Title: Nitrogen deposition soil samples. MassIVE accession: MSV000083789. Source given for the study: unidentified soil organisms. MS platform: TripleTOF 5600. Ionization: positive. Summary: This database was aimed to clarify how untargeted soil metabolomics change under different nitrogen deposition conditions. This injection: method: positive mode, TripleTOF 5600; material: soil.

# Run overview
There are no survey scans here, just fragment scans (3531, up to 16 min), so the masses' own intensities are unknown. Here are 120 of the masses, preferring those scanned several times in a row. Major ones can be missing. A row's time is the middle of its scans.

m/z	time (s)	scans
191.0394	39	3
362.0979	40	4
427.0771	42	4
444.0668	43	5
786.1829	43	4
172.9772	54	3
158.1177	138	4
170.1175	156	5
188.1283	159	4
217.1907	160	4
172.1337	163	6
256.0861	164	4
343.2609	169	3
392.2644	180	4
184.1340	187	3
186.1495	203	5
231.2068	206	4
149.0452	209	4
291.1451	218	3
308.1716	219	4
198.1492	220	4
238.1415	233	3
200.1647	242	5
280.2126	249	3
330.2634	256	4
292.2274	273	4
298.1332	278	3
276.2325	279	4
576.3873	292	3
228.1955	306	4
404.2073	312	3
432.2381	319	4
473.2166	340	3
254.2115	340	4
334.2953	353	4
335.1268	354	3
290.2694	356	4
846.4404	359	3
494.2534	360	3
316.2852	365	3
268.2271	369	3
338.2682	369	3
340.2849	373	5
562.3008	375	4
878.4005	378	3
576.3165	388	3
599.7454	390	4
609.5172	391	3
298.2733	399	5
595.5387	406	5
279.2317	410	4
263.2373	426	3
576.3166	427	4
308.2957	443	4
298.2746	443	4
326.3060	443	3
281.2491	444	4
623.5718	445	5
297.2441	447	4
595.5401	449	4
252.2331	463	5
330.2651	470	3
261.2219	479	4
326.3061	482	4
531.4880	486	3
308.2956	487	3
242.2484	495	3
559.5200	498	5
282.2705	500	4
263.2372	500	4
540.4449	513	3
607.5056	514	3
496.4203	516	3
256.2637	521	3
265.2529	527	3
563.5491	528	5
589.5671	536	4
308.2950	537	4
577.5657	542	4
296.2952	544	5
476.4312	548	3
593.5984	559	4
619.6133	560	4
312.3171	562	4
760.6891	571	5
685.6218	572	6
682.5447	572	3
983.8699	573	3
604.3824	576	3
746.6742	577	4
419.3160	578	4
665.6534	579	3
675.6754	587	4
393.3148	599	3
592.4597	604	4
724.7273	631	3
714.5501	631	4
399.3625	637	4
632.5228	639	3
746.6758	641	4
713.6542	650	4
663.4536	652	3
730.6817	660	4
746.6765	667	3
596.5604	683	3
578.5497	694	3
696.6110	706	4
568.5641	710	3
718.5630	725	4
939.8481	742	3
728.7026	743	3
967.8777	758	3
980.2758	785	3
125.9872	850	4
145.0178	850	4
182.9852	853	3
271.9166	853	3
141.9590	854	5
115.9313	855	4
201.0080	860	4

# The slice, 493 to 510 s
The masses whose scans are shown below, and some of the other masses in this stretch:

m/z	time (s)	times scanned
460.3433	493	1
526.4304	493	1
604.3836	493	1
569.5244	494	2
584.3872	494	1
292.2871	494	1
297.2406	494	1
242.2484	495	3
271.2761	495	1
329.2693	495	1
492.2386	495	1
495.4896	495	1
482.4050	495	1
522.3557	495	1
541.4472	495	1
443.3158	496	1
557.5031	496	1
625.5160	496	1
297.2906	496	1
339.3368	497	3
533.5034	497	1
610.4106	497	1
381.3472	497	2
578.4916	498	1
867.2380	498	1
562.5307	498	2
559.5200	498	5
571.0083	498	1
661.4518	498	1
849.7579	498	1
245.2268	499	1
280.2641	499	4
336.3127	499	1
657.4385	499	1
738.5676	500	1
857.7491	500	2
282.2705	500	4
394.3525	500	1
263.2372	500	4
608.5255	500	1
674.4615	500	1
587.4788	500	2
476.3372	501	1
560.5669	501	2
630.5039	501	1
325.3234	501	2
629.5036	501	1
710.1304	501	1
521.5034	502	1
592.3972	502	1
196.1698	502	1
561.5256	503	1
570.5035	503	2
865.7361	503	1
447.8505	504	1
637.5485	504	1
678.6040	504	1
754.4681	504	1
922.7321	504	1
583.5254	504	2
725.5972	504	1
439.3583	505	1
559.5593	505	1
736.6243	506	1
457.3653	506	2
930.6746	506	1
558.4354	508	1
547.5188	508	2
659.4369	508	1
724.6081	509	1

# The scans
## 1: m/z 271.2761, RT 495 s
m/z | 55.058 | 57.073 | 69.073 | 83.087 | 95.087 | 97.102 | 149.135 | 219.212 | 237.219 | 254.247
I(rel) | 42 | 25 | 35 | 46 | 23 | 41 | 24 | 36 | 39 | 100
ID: Tentative composition C16H35N2O+. This spectrum alone may not be enough to confirm it. Some main peaks are unassigned, so the spectrum may be mixed.

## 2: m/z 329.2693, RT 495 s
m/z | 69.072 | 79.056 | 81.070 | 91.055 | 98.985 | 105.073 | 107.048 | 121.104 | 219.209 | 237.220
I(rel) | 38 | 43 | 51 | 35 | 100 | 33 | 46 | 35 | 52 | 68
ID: Composition C19H37O4+; not identified further. A better scan would help confirm this.

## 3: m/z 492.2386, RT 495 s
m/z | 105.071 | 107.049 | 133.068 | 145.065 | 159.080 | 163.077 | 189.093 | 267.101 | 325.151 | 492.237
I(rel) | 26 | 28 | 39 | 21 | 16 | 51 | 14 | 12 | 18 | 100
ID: Composition C29H34NO6+; not identified further. Confidence 0.99.
Assigned peaks:
  105.071 C8H9+
  107.049 C7H7O+
  145.065 C10H9O+
  159.080 C11H11O+
  189.093 C12H13O2+
  267.101 C17H15O3+
  325.151 C16H23NO6+•
  492.237 C29H34NO6+ precursor

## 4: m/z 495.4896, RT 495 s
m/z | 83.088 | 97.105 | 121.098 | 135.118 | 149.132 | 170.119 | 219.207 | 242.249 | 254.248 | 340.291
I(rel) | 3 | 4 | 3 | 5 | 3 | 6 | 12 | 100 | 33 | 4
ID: Tentative composition C31H63N2O2+. Confidence 0.80.
Assigned peaks:
  135.118 C10H15+
  170.119 C9H16NO2+
  219.207 C11H27N2O2+
  242.249 C15H32NO+
  254.248 C16H32NO+
Ranked candidates for C31H62N2O2 [M+H]+:
  N-[(pentadecanoylamino)methyl]pentadecanamide, CCCCCCCCCCCCCCC(=O)NCNC(=O)CCCCCCCCCCCCCC (0.24)
  not listed (0.76)

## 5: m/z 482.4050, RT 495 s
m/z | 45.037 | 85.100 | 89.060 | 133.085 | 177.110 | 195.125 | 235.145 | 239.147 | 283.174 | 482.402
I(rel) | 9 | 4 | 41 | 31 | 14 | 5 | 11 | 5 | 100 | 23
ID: C25H56NO7+; most likely C25H52O7 as [M+NH4]+. No structure assigned. A better scan would help confirm this. Confidence 0.87.
Assigned peaks:
  283.174 C12H27O7+
  482.402 C25H56NO7+ precursor
Ranked candidates for C25H52O7 [M+NH4]+:
  CCCCCCCCCCCCCOCCOCCOCCOCCOCCOCCO (0.25)
  CCCCCCCCCCCC(C)OCCOCCOCCOCCOCCOCCO (in silico) (0.05)
  not listed (0.70)

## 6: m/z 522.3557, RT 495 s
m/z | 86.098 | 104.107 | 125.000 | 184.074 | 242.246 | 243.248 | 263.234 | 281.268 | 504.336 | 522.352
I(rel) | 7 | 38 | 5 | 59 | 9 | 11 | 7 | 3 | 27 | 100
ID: Lipid: LPC 18:1 (C26H52NO7P, [M+H]+).
Assigned peaks:
  104.107 C5H14NO+
  125.000 C2H6O4P+
  184.074 C5H15NO4P+
  522.352 C26H53NO7P+ precursor

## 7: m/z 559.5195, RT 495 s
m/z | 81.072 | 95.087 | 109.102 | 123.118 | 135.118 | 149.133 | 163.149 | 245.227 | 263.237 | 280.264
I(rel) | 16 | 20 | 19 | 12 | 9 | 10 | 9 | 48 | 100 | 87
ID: Composition C36H67N2O2+; not identified further. Confidence 0.97.
Assigned peaks:
  95.087 C7H11+
  109.102 C8H13+
  123.118 C9H15+
  135.118 C10H15+
  149.133 C11H17+
  163.149 C12H19+
  245.227 C18H29+
  263.237 C18H31O+
  280.264 C18H34NO+

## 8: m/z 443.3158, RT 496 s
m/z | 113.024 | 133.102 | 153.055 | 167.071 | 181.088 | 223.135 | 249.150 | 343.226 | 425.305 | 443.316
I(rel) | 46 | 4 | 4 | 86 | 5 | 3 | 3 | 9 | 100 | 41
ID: Composition C28H43O4+; not identified further. Confidence 1.00. Likely class: Prenol lipids.
Assigned peaks:
  113.024 C5H5O3+
  133.102 C10H13+
  153.055 C8H9O3+
  167.071 C9H11O3+
  181.088 C10H13O3+
  343.226 C22H31O3+
  425.305 C28H41O3+ (loss of H2O)
  443.316 C28H43O4+ precursor

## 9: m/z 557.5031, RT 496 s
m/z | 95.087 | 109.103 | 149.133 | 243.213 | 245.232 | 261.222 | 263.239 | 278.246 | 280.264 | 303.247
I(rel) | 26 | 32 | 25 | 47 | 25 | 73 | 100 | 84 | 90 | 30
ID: By mass alone: 149.133 C11H17+, 95.087 C7H11+. Candidate ion formulas, none certain: C36H65N2O2+ 0.32. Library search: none.

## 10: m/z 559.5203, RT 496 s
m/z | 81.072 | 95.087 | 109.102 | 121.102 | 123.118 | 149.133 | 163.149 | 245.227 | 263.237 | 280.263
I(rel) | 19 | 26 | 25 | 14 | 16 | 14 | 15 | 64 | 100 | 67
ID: Composition C36H67N2O2+; not identified further. Confidence 0.97.
Assigned peaks:
  95.087 C7H11+
  109.102 C8H13+
  121.102 C9H13+
  123.118 C9H15+
  149.133 C11H17+
  163.149 C12H19+
  245.227 C18H29+
  263.237 C18H31O+
  280.263 C18H34NO+

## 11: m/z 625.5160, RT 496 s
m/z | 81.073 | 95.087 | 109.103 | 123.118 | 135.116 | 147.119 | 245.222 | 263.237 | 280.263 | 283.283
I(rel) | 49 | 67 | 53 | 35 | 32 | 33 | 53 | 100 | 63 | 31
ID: By mass alone: 123.118 C9H15+, 95.087 C7H11+. Candidate ion formulas, none certain: C36H69N2O6+ 0.09. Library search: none.

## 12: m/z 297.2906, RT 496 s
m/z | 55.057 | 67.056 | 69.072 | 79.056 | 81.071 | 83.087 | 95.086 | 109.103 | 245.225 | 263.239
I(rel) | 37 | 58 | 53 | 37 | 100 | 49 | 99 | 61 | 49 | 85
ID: Composition C18H37N2O+; not identified further. This ion alone may not settle the call. Confidence 0.98.
Assigned peaks:
  81.071 C6H9+
  95.086 C7H11+
  109.103 C8H13+

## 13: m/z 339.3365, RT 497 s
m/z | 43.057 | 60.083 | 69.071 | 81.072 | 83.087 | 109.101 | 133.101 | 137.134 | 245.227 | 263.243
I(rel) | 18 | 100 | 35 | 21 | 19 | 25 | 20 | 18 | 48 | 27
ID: By mass alone: 137.134 C10H17+, 133.101 C10H13+. No confident formula. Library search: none.

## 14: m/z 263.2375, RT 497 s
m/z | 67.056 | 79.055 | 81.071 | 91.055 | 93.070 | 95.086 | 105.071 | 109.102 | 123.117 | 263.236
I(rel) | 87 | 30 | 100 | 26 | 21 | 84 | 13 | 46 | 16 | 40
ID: Composition C18H31O+; not identified further. Confidence 1.00.
Assigned peaks:
  79.055 C6H7+
  81.071 C6H9+
  91.055 C7H7+
  93.070 C7H9+
  95.086 C7H11+
  105.071 C8H9+
  109.102 C8H13+
  123.117 C9H15+
  263.236 C18H31O+ precursor

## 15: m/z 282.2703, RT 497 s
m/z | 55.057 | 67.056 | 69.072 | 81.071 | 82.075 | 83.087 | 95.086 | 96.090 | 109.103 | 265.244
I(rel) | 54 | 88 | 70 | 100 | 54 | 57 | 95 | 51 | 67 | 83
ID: Tentative composition C18H34NO+. What was isolated is the M+2 isotope of that ion.

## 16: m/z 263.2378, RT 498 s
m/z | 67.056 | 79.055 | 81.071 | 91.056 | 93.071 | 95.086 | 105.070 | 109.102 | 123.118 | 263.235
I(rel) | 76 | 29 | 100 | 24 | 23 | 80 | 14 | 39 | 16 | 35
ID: Composition C18H31O+; not identified further. Confidence 1.00.
Assigned peaks:
  79.055 C6H7+
  81.071 C6H9+
  91.056 C7H7+
  93.071 C7H9+
  95.086 C7H11+
  105.070 C8H9+
  109.102 C8H13+
  123.118 C9H15+
  263.235 C18H31O+ precursor

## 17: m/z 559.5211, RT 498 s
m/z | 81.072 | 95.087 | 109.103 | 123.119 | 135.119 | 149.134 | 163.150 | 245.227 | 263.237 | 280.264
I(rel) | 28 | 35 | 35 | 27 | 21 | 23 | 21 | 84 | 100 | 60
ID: Composition C36H67N2O2+; not identified further. Confidence 0.97.
Assigned peaks:
  163.150 C12H19+
  245.227 C18H29+
  263.237 C18H31O+
  280.264 C18H34NO+

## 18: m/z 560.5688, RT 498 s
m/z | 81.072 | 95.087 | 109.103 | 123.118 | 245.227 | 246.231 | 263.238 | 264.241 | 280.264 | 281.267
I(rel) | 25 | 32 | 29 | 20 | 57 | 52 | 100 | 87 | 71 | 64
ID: By mass alone: 123.118 C9H15+. No confident formula. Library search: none.

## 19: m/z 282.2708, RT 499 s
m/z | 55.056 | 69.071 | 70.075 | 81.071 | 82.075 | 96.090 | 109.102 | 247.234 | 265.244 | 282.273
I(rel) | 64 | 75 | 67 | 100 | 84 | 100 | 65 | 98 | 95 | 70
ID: Tentative composition C18H34NO+. What was isolated is the M+2 isotope of that ion.

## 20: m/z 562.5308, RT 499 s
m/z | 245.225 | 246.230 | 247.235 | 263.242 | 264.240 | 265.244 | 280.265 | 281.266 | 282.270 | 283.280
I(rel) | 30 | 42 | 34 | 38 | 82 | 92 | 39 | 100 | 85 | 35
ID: No confident formula. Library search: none.

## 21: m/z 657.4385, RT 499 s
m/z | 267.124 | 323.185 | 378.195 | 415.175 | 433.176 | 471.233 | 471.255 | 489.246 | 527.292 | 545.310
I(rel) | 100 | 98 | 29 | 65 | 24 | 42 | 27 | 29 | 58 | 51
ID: Composition C39H61O8+; not identified further. This ion alone may not settle the call. Confidence 0.90.
Assigned peaks:
  267.124 C14H19O5+
  323.185 C18H27O5+
  415.175 C23H27O7+
  489.246 C27H37O8+
  545.310 C31H45O8+

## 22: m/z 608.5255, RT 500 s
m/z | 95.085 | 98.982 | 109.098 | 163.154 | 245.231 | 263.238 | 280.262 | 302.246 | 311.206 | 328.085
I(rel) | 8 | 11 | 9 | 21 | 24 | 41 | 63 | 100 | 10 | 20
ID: Composition C37H70NO5+; not identified further. Confidence 0.91.
Assigned peaks:
  95.085 C7H11+
  263.238 C18H31O+
  280.262 C18H34NO+

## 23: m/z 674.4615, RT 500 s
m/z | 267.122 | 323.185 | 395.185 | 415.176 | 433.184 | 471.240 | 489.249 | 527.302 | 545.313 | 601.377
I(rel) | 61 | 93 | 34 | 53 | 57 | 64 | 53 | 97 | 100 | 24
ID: [M+NH4]+ of C39H60O8, probably CC(C)(C)c1cc(CCC(=O)OCC(CO)(CO)COC(=O)CCc2cc(C(C)(C)C)c(O)c(C(C)(C)C)c2)cc(C(C)(C)C)c1O. Confidence 0.71. Likely class: Benzene and substituted derivatives.
Assigned peaks:
  267.122 C14H19O5+
  323.185 C18H27O5+
  433.184 C23H29O8+
  489.249 C27H37O8+
  545.313 C31H45O8+
  601.377 C35H53O8+ (loss of C4H11N)
Ranked candidates for C39H60O8 [M+NH4]+:
  CC(C)(C)c1cc(CCC(=O)OCC(CO)(CO)COC(=O)CCc2cc(C(C)(C)C)c(O)c(C(C)(C)C)c2)cc(C(C)(C)C)c1O (0.71)
  not listed (0.29)

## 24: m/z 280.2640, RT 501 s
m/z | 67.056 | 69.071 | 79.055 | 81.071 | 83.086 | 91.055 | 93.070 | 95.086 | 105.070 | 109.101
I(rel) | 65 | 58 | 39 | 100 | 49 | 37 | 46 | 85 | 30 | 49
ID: Composition C18H34NO+; not identified further. Confidence 1.00. Likely class: Fatty Acyls.
Assigned peaks:
  79.055 C6H7+
  81.071 C6H9+
  83.086 C6H11+
  91.055 C7H7+
  93.070 C7H9+
  95.086 C7H11+
  105.070 C8H9+
  109.101 C8H13+

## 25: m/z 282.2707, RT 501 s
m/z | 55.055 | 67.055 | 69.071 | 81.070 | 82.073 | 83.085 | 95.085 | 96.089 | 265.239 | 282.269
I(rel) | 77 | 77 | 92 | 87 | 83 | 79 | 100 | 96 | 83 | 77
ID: Composition C18H34NO+; not identified further. What was isolated is the M+2 isotope of that ion.

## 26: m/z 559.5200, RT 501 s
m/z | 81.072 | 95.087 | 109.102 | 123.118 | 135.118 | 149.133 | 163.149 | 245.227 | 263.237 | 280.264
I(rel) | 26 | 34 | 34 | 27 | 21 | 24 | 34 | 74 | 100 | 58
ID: Composition C36H67N2O2+; not identified further. Confidence 0.97.
Assigned peaks:
  95.087 C7H11+
  109.102 C8H13+
  123.118 C9H15+
  135.118 C10H15+
  149.133 C11H17+
  163.149 C12H19+
  245.227 C18H29+
  263.237 C18H31O+
  280.264 C18H34NO+

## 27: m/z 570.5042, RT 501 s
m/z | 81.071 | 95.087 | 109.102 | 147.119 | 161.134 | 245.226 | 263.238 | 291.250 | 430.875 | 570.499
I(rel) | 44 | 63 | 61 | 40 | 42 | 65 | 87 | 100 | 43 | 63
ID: By mass alone: 109.102 C8H13+, 95.087 C7H11+, 81.071 C6H9+. No confident formula. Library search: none.

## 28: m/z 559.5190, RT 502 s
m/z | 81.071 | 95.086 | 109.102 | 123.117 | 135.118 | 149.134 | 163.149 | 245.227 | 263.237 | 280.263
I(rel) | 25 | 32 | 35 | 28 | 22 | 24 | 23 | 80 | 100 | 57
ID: Composition C36H67N2O2+; not identified further. Confidence 0.97.
Assigned peaks:
  81.071 C6H9+
  95.086 C7H11+
  109.102 C8H13+
  123.117 C9H15+
  135.118 C10H15+
  149.134 C11H17+
  163.149 C12H19+
  245.227 C18H29+
  263.237 C18H31O+
  280.263 C18H34NO+

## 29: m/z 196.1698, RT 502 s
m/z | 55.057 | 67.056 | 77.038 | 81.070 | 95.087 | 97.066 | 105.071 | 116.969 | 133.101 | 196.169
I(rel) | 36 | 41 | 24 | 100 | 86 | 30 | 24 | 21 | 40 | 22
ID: Composition C12H22NO+; not identified further. Confidence 0.99.
Assigned peaks:
  77.038 C6H5+
  81.070 C6H9+
  95.087 C7H11+
  97.066 C6H9O+ (loss of C6H13N)
  105.071 C8H9+
  133.101 C10H13+
  196.169 C12H22NO+ precursor
Ranked candidates for C12H21NO [M+H]+:
  Calyxamine B, CC(=O)C=C1CC(C)(C)NC(C)(C)C1 (0.04)
  CC12CCC(CC1=CC(N)O)C2(C)C (0.04)
  5-(1-aminoethyl)adamantan-2-ol, CC(N)C12CC3CC(C1)C(O)C(C3)C2 (0.04)
  not listed (0.88)

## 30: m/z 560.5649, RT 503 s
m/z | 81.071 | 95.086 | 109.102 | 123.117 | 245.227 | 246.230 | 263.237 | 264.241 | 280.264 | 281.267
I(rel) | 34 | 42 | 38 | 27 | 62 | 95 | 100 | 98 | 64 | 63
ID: By mass alone: 123.117 C9H15+, 109.102 C8H13+, 95.086 C7H11+, 81.071 C6H9+. No confident formula. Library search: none.

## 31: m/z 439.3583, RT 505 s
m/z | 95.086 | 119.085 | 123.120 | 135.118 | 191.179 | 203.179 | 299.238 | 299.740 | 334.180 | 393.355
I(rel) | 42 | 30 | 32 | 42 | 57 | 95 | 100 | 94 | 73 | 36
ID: Composition C30H47O2+; not identified further. Confidence 0.99. Likely class: Prenol lipids.
Assigned peaks:
  95.086 C7H11+
  119.085 C9H11+
  135.118 C10H15+
  191.179 C14H23+
  203.179 C15H23+
  299.238 C21H31O+
  393.355 C29H45+ (loss of CH2O2)

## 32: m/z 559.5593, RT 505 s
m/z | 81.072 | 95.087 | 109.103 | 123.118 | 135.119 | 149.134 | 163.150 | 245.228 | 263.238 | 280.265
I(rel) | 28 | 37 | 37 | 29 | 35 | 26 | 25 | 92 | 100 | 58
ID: By mass alone: 163.150 C12H19+, 123.118 C9H15+. Candidate ion formulas, none certain: C37H71N2O+ 0.18. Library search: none.

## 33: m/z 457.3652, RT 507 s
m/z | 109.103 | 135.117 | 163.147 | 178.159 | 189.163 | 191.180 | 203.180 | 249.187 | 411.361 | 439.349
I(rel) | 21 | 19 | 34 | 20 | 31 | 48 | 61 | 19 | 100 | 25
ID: C30H49O3+; most likely C30H48O3 as [M+H]+. No structure assigned. Confidence 0.94.
Assigned peaks:
  109.103 C8H13+
  135.117 C10H15+
  163.147 C12H19+
  189.163 C14H21+
  191.180 C14H23+
  203.180 C15H23+
  249.187 C16H25O2+
  411.361 C29H47O+ (loss of CH2O2)

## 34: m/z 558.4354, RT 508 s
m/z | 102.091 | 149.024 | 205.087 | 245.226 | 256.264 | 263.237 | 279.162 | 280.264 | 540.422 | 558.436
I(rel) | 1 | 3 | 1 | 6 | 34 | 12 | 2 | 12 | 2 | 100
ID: Formula only (level 4): ion C31H60NO7+; adduct uncertain.
Assigned peaks:
  102.091 C5H12NO+
  149.024 C8H5O3+
  245.226 C18H29+
  256.264 C16H34NO+
  263.237 C18H31O+
  279.162 C16H23O4+
  280.264 C18H34NO+
  558.436 C31H60NO7+ precursor

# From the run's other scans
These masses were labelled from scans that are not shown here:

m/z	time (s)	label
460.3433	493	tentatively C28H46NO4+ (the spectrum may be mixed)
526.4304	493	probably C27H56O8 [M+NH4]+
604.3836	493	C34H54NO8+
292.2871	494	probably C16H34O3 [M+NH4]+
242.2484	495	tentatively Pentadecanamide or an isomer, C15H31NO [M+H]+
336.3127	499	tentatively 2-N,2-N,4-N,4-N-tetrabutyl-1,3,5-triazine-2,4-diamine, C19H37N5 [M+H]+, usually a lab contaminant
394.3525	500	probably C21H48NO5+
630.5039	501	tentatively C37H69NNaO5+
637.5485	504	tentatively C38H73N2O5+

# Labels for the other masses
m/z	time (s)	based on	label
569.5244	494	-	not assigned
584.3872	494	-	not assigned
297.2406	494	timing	probably [M+Na]+ of the molecule that gives 292.2871 (C16H34O3)
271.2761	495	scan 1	tentatively C16H35N2O+ (the spectrum may be mixed)
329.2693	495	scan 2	probably C19H37O4+
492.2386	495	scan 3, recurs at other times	C29H34NO6+ (perhaps background, or a peak's tail)
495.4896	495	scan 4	tentatively C31H63N2O2+
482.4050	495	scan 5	probably C25H52O7 [M+NH4]+
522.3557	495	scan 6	LPC 18:1, C26H52NO7P [M+H]+
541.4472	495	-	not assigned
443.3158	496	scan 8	C28H43O4+
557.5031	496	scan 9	not assigned
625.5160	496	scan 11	not assigned
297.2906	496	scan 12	probably C18H37N2O+
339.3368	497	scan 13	not assigned
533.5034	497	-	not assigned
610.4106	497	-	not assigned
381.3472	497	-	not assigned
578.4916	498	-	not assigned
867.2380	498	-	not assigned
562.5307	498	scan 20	not assigned
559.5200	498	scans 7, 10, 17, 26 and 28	C36H67N2O2+
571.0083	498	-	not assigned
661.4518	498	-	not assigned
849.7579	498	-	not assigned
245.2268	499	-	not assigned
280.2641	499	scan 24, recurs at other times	C18H34NO+ (perhaps background, or a peak's tail)
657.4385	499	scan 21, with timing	probably [M+H]+ of the molecule that gives 674.4615 (C39H60O8), usually a lab contaminant
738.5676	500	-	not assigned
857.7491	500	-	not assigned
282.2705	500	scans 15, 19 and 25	perhaps an isotope peak of C18H34NO+
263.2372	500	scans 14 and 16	C18H31O+
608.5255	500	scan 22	C37H70NO5+
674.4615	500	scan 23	likely CC(C)(C)c1cc(CCC(=O)OCC(CO)(CO)COC(=O)CCc2cc(C(C)(C)C)c(O)c(C(C)(C)C)c2)cc(C(C)(C)C)c1O, C39H60O8 [M+NH4]+, usually a lab contaminant
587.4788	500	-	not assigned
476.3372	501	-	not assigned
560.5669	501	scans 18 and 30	not assigned
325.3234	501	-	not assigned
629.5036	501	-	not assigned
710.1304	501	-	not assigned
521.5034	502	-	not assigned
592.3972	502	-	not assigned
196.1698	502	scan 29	C12H22NO+
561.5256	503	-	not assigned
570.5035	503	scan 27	not assigned
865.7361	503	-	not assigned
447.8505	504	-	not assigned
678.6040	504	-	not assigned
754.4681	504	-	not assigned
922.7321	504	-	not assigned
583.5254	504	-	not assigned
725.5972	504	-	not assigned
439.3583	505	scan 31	C30H47O2+
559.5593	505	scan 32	not assigned
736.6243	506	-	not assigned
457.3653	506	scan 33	probably C30H48O3 [M+H]+
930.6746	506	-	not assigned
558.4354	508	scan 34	C31H60NO7+
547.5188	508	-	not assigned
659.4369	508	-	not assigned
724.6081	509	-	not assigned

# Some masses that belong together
- At 494 s, 2 masses probably come from one molecule, C16H34O3: 292.2871 [M+NH4]+ and 297.2406 [M+Na]+.
- At 500 s, 2 masses probably come from one molecule, likely CC(C)(C)c1cc(CCC(=O)OCC(CO)(CO)COC(=O)CCc2cc(C(C)(C)C)c(O)c(C(C)(C)C)c2)cc(C(C)(C)C)c1O (C39H60O8), usually a lab contaminant: 674.4615 [M+NH4]+ and 657.4385 [M+H]+.